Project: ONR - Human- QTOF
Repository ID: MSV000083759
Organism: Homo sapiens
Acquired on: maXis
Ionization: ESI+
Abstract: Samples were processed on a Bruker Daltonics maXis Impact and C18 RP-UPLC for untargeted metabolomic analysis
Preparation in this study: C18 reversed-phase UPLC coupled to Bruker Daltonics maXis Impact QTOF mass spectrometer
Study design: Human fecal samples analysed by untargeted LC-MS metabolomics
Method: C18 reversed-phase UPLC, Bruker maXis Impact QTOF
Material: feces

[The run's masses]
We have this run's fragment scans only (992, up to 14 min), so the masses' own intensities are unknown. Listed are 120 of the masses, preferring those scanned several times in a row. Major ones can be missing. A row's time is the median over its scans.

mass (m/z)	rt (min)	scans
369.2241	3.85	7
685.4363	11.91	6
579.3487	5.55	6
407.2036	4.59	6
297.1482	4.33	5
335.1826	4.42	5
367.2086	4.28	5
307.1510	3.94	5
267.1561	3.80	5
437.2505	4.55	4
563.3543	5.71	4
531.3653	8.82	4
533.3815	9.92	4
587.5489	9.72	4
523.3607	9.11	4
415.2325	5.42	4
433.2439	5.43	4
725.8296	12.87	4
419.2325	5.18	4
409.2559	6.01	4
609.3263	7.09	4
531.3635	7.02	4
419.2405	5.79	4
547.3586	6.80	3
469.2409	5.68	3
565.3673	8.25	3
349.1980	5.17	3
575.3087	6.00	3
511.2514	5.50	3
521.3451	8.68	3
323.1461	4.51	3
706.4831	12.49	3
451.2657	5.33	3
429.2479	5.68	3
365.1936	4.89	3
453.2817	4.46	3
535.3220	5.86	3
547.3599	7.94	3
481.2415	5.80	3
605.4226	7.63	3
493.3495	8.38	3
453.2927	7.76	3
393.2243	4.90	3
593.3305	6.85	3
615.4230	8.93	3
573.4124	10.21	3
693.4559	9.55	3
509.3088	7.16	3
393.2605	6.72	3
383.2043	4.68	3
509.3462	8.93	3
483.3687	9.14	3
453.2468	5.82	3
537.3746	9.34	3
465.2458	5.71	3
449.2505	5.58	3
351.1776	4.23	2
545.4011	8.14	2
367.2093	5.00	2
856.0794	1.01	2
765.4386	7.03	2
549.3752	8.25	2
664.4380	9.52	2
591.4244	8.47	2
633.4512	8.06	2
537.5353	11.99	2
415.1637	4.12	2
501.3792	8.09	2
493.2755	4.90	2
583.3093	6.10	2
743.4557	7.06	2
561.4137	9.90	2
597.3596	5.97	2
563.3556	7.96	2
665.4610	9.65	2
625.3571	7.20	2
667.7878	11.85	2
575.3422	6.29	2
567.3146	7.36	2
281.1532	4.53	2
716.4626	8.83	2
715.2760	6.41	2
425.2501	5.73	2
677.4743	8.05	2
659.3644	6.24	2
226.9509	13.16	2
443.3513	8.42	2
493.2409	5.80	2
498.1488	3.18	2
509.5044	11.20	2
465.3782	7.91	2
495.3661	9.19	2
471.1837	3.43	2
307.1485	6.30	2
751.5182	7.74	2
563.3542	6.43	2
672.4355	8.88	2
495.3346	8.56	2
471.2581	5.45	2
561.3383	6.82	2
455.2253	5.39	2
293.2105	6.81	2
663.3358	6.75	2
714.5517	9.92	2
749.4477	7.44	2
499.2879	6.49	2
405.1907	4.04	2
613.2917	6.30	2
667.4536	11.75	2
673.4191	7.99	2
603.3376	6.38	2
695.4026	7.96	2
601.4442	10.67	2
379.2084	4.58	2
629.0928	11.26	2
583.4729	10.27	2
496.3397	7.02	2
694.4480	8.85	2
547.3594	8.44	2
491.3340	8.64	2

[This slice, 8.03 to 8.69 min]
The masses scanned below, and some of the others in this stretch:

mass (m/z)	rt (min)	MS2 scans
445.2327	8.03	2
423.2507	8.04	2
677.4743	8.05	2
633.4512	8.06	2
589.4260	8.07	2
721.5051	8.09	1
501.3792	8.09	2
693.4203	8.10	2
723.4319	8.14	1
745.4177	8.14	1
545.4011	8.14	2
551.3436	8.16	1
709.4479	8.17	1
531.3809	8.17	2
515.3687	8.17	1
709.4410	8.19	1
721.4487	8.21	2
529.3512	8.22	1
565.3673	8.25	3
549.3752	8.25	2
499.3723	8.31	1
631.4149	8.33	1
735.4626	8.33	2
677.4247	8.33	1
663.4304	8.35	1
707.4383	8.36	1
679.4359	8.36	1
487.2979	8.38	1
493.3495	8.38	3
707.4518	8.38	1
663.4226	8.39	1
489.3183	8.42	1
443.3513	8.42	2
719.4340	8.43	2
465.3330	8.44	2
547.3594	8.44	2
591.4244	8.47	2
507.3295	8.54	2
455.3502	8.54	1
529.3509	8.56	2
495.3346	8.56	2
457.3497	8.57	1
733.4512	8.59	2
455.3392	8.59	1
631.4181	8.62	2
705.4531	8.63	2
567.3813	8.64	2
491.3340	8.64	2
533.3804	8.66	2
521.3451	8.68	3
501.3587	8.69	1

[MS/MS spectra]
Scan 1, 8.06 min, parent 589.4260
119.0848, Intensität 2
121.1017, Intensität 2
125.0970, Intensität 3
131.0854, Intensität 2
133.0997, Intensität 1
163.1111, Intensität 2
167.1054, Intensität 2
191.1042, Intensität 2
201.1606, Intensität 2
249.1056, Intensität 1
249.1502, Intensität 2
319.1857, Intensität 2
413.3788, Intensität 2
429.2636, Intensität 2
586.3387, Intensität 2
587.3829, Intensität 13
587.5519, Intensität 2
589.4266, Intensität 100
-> Fragments with one fitting formula: 131.0854 C10H11+, 121.1017 C9H13+, 119.0848 C9H11+. No confident formula. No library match.

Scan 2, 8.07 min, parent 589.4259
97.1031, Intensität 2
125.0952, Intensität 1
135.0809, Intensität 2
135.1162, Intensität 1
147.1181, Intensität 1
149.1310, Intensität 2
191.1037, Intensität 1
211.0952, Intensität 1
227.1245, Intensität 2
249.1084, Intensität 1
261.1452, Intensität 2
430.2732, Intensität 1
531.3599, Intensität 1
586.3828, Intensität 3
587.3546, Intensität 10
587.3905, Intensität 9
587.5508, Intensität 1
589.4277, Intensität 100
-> Fragments with one fitting formula: 135.1162 C10H15+, 135.0809 C9H11O+. No confident formula. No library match.

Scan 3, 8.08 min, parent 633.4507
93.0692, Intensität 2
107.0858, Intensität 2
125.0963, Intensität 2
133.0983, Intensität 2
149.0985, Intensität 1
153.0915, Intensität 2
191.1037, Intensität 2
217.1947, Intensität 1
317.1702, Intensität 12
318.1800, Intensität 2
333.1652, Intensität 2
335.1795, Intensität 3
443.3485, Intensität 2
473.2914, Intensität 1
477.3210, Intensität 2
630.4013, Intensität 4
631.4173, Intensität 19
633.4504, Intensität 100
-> Fragments with one fitting formula: 153.0915 C9H13O2+, 125.0963 C8H13O+, 107.0858 C8H11+, 93.0692 C7H9+. No confident formula. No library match.

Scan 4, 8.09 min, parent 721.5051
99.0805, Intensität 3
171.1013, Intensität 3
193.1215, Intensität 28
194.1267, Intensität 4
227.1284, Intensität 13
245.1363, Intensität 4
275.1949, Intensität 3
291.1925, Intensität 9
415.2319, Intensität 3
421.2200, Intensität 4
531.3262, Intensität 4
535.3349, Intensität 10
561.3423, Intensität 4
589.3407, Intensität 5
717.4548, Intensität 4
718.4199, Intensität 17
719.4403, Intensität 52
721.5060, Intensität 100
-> Fragments with one fitting formula: 171.1013 C9H15O3+, 99.0805 C6H11O+. No confident formula. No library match.

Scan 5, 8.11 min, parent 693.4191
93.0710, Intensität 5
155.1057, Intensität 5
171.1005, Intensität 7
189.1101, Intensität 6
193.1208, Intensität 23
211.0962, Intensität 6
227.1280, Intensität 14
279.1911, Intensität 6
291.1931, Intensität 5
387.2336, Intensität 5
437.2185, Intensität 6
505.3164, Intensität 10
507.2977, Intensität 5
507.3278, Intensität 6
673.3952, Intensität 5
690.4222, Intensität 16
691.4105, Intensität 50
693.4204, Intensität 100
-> No confident formula. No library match.

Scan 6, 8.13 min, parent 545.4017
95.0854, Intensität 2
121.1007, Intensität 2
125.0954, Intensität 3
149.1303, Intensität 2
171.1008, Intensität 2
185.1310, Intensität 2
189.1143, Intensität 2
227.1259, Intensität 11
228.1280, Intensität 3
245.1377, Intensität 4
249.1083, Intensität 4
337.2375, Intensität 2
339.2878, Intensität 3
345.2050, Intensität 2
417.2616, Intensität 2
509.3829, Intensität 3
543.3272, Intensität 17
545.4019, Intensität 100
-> Fragments with one fitting formula: 121.1007 C9H13+, 95.0854 C7H11+. No confident formula. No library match.

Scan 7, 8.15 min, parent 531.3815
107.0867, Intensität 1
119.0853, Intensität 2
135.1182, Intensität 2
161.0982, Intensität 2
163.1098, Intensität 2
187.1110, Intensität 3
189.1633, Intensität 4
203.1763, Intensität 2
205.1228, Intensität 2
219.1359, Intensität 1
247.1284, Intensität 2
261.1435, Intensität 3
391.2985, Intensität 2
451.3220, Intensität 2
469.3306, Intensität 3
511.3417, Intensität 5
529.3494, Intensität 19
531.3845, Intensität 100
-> Fragments with one fitting formula: 119.0853 C9H11+. No confident formula. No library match.

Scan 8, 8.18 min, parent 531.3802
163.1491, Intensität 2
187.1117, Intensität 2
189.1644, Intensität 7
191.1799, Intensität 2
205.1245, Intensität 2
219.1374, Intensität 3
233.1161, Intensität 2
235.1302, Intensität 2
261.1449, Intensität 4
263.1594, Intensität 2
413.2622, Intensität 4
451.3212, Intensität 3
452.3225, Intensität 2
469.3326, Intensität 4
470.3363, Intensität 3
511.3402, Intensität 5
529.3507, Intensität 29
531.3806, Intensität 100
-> No confident formula. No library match.

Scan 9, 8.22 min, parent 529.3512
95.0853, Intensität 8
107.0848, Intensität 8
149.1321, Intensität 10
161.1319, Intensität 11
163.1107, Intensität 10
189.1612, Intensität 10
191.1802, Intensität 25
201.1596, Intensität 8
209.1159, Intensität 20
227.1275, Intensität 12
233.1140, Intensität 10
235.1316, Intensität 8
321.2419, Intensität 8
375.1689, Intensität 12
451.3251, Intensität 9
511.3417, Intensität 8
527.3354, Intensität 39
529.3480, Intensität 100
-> Losses from the precursor: H2O to 511.3417. Fragments with one fitting formula: 161.1319 C12H17+, 149.1321 C11H17+, 107.0848 C8H11+, 95.0853 C7H11+. No confident formula. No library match.

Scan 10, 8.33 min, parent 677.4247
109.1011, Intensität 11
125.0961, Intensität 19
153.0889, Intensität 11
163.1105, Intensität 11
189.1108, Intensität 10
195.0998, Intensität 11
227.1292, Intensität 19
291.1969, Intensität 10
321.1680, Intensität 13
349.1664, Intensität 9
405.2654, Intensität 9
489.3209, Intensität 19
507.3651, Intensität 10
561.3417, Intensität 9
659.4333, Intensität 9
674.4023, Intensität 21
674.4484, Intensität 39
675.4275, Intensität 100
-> Fragments with one fitting formula: 125.0961 C8H13O+, 109.1011 C8H13+. No confident formula. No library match.

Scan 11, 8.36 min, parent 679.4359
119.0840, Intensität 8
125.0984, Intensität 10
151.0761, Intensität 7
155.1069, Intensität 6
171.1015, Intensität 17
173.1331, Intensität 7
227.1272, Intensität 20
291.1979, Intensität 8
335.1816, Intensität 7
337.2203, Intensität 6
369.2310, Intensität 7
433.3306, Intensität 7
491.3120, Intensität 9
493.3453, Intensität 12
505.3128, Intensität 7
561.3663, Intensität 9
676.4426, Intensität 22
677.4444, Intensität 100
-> Fragments with one fitting formula: 171.1015 C9H15O3+, 155.1069 C9H15O2+. No confident formula. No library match.

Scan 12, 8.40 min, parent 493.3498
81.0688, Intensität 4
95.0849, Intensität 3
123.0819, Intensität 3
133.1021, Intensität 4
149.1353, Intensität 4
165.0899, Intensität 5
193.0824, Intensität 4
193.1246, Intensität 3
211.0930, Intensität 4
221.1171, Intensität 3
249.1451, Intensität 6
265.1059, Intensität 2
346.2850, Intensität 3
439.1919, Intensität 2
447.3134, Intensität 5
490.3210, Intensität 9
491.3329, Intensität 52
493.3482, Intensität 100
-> Ion formula probably C27H50NaO6+.

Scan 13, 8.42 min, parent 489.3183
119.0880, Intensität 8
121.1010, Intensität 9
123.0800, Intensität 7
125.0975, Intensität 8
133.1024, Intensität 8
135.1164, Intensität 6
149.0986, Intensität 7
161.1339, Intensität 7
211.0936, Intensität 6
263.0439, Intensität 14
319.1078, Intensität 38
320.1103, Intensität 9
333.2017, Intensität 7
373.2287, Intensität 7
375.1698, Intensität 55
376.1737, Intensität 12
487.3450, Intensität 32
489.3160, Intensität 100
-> Fragments with one fitting formula: 135.1164 C10H15+, 121.1010 C9H13+. No confident formula. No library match.

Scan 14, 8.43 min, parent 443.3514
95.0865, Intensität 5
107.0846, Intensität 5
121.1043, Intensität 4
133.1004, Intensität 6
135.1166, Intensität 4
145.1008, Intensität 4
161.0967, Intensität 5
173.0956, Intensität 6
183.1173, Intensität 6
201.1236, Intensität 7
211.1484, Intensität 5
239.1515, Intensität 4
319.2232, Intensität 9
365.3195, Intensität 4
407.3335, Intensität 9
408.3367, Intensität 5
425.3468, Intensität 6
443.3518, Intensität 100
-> The ion is C29H47O3+.

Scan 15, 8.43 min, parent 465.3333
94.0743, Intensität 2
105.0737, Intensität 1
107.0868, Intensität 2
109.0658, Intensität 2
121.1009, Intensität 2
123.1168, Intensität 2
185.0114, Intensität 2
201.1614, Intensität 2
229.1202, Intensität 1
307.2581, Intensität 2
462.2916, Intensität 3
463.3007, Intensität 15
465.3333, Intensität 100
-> The ion is C29H46NaO3+. Another ion of the same compound would help confirm this.

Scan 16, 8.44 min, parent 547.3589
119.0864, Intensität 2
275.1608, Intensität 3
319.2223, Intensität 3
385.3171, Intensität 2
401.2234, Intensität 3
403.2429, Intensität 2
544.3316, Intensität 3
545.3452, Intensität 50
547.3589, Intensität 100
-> Ion formula probably C30H52NaO7+. A better scan would help confirm this.

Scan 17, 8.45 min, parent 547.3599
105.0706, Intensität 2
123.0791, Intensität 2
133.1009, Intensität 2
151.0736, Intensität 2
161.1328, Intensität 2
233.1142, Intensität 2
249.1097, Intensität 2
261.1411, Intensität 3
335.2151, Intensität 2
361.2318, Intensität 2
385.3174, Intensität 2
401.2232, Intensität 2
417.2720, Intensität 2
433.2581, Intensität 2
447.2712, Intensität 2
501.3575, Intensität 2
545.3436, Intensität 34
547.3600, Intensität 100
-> Ion formula probably C30H52NaO7+.

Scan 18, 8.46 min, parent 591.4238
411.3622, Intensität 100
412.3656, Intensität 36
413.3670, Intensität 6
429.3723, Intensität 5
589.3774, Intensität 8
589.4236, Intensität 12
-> Likely formula C35H58O7 ([M+H]+, ion C35H59O7+). (p = 0.95).
Candidates for C35H58O7 [M+H]+, with the chance of each:
  CCC(CCC(C)C1CCC2C3C(=O)C=C4CC(OC5OC(CO)C(O)C(O)C5O)CCC4(C)C3CCC12C)C(C)C, p=47%
  something else, p=53%

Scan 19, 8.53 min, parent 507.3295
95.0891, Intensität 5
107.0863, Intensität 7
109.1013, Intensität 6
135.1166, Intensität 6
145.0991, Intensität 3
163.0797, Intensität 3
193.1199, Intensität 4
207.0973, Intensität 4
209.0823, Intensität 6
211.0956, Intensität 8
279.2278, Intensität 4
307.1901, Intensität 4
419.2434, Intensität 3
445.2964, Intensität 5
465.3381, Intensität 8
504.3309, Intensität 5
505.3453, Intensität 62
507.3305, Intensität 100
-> Fragments with one fitting formula: 135.1166 C10H15+, 109.1013 C8H13+. No confident formula. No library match.

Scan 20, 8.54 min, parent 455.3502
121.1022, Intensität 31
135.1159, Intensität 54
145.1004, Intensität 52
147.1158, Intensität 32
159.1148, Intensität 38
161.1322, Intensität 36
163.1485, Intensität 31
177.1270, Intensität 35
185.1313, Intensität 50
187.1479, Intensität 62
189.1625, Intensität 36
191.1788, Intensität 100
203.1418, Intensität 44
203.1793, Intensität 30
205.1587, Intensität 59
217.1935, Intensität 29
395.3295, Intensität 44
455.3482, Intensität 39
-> Losses from the precursor: C2H4O2 to 395.3295. Ion formula probably C30H47O3+. (p = 0.89) Likely class: Prenol lipids.

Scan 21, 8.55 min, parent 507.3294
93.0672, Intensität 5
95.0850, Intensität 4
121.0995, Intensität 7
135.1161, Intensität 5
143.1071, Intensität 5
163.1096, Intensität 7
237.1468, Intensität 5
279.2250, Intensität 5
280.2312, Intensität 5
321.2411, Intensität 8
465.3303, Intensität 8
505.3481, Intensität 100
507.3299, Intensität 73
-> Fragments with one fitting formula: 143.1071 C8H15O2+, 135.1161 C10H15+. No confident formula. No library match.

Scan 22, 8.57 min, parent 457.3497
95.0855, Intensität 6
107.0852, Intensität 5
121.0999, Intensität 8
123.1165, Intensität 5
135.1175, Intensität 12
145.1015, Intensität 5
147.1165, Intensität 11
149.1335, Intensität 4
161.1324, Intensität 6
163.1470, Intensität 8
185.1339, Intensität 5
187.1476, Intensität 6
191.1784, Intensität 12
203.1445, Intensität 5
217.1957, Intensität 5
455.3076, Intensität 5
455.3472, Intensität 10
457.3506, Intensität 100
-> Fragments with one fitting formula: 161.1324 C12H17+, 147.1165 C11H15+, 123.1165 C9H15+, 107.0852 C8H11+, 95.0855 C7H11+. No confident formula. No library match.

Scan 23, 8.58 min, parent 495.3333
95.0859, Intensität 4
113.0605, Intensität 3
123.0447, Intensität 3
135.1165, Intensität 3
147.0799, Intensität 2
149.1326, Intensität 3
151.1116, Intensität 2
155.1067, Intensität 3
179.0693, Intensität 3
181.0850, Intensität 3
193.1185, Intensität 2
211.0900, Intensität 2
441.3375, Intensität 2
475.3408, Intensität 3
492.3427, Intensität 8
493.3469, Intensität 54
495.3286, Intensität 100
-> Fragments with one fitting formula: 155.1067 C9H15O2+, 149.1326 C11H17+, 95.0859 C7H11+. No confident formula. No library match.

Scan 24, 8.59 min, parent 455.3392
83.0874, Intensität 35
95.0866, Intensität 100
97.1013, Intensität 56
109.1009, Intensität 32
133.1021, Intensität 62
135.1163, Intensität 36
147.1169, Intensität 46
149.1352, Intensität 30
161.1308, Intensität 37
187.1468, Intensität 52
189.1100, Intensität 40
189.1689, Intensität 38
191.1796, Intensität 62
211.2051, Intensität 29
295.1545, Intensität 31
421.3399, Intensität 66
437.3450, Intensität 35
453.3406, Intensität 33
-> Fragments with one fitting formula: 147.1169 C11H15+, 135.1163 C10H15+, 109.1009 C8H13+, 97.1013 C7H13+. No confident formula. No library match.

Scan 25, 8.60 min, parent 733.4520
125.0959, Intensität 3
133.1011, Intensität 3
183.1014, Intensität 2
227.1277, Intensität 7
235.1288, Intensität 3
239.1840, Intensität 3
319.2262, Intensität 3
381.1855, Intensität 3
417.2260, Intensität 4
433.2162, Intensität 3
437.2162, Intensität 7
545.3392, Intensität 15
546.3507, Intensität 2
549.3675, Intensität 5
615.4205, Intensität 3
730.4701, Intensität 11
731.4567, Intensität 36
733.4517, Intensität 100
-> Fragments with one fitting formula: 133.1011 C10H13+, 125.0959 C8H13O+. No confident formula. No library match.

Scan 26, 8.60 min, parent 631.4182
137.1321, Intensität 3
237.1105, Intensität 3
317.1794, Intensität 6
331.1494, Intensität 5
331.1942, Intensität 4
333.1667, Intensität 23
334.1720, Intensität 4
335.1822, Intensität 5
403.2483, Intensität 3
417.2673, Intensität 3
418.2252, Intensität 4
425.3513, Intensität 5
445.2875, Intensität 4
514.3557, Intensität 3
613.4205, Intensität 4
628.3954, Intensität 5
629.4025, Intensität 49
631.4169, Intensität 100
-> Fragments with one fitting formula: 137.1321 C10H17+. No confident formula. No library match.

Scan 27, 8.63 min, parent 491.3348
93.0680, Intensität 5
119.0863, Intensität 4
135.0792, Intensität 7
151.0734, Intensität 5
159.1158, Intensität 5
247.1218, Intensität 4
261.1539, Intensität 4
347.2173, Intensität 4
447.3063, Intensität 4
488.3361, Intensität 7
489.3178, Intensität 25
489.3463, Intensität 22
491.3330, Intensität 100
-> Ion formula probably C27H48NaO6+. A better scan would help confirm this.

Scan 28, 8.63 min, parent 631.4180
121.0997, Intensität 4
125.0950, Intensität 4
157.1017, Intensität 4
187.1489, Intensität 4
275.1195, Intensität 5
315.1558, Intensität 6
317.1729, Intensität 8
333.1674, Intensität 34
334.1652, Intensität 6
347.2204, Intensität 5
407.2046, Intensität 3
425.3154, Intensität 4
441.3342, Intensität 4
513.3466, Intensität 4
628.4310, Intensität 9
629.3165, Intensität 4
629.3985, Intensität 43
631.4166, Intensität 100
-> Fragments with one fitting formula: 157.1017 C12H13+. No confident formula. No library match.

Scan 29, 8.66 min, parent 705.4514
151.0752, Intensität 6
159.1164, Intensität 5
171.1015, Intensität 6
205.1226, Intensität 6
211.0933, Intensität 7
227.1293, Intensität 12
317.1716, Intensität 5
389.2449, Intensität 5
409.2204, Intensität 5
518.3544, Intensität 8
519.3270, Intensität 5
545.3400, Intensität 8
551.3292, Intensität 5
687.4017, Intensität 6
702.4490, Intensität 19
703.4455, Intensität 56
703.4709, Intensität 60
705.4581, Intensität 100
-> Fragments with one fitting formula: 171.1015 C9H15O3+, 159.1164 C12H15+. No confident formula. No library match.

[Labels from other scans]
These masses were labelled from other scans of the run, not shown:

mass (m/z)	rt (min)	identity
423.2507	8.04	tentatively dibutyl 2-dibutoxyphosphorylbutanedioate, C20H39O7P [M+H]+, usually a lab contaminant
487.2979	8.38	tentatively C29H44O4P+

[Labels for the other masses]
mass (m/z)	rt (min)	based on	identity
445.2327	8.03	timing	probably [M+Na]+ of the molecule that gives 423.2507 (tentatively dibutyl 2-dibutoxyphosphorylbutanedioate), usually a lab contaminant
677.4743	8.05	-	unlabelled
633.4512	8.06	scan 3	unlabelled
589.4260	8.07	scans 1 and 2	unlabelled
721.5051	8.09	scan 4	unlabelled
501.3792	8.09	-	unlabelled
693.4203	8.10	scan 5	unlabelled
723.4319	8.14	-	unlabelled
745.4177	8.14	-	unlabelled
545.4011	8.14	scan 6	unlabelled
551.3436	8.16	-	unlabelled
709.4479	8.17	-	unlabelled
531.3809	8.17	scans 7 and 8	unlabelled
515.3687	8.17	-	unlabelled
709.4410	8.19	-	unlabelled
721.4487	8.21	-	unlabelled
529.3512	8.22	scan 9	unlabelled
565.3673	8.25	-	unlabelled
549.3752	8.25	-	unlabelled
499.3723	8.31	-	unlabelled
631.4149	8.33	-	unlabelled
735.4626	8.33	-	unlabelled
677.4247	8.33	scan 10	unlabelled
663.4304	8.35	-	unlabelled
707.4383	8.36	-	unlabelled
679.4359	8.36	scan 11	unlabelled
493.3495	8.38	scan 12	tentatively C27H50NaO6+
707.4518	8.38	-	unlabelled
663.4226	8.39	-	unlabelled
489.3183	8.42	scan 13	unlabelled
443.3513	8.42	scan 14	probably C29H47O3+
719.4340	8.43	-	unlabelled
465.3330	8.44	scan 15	probably C29H46NaO3+
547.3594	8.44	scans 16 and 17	tentatively C30H52NaO7+
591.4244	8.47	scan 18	probably C35H58O7 [M+H]+
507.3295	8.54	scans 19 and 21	unlabelled
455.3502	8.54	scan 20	tentatively C30H47O3+
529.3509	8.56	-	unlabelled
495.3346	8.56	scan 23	unlabelled
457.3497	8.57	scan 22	unlabelled
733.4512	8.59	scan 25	unlabelled
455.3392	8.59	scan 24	unlabelled
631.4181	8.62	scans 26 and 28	unlabelled
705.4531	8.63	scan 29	unlabelled
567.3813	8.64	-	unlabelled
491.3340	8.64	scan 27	tentatively C27H48NaO6+
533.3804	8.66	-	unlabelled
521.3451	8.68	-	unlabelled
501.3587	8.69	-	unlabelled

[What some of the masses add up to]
- At 8.04 min, 2 masses probably come from one molecule, tentatively dibutyl 2-dibutoxyphosphorylbutanedioate (C20H39O7P), usually a lab contaminant: 423.2507 [M+H]+ and 445.2327 [M+Na]+.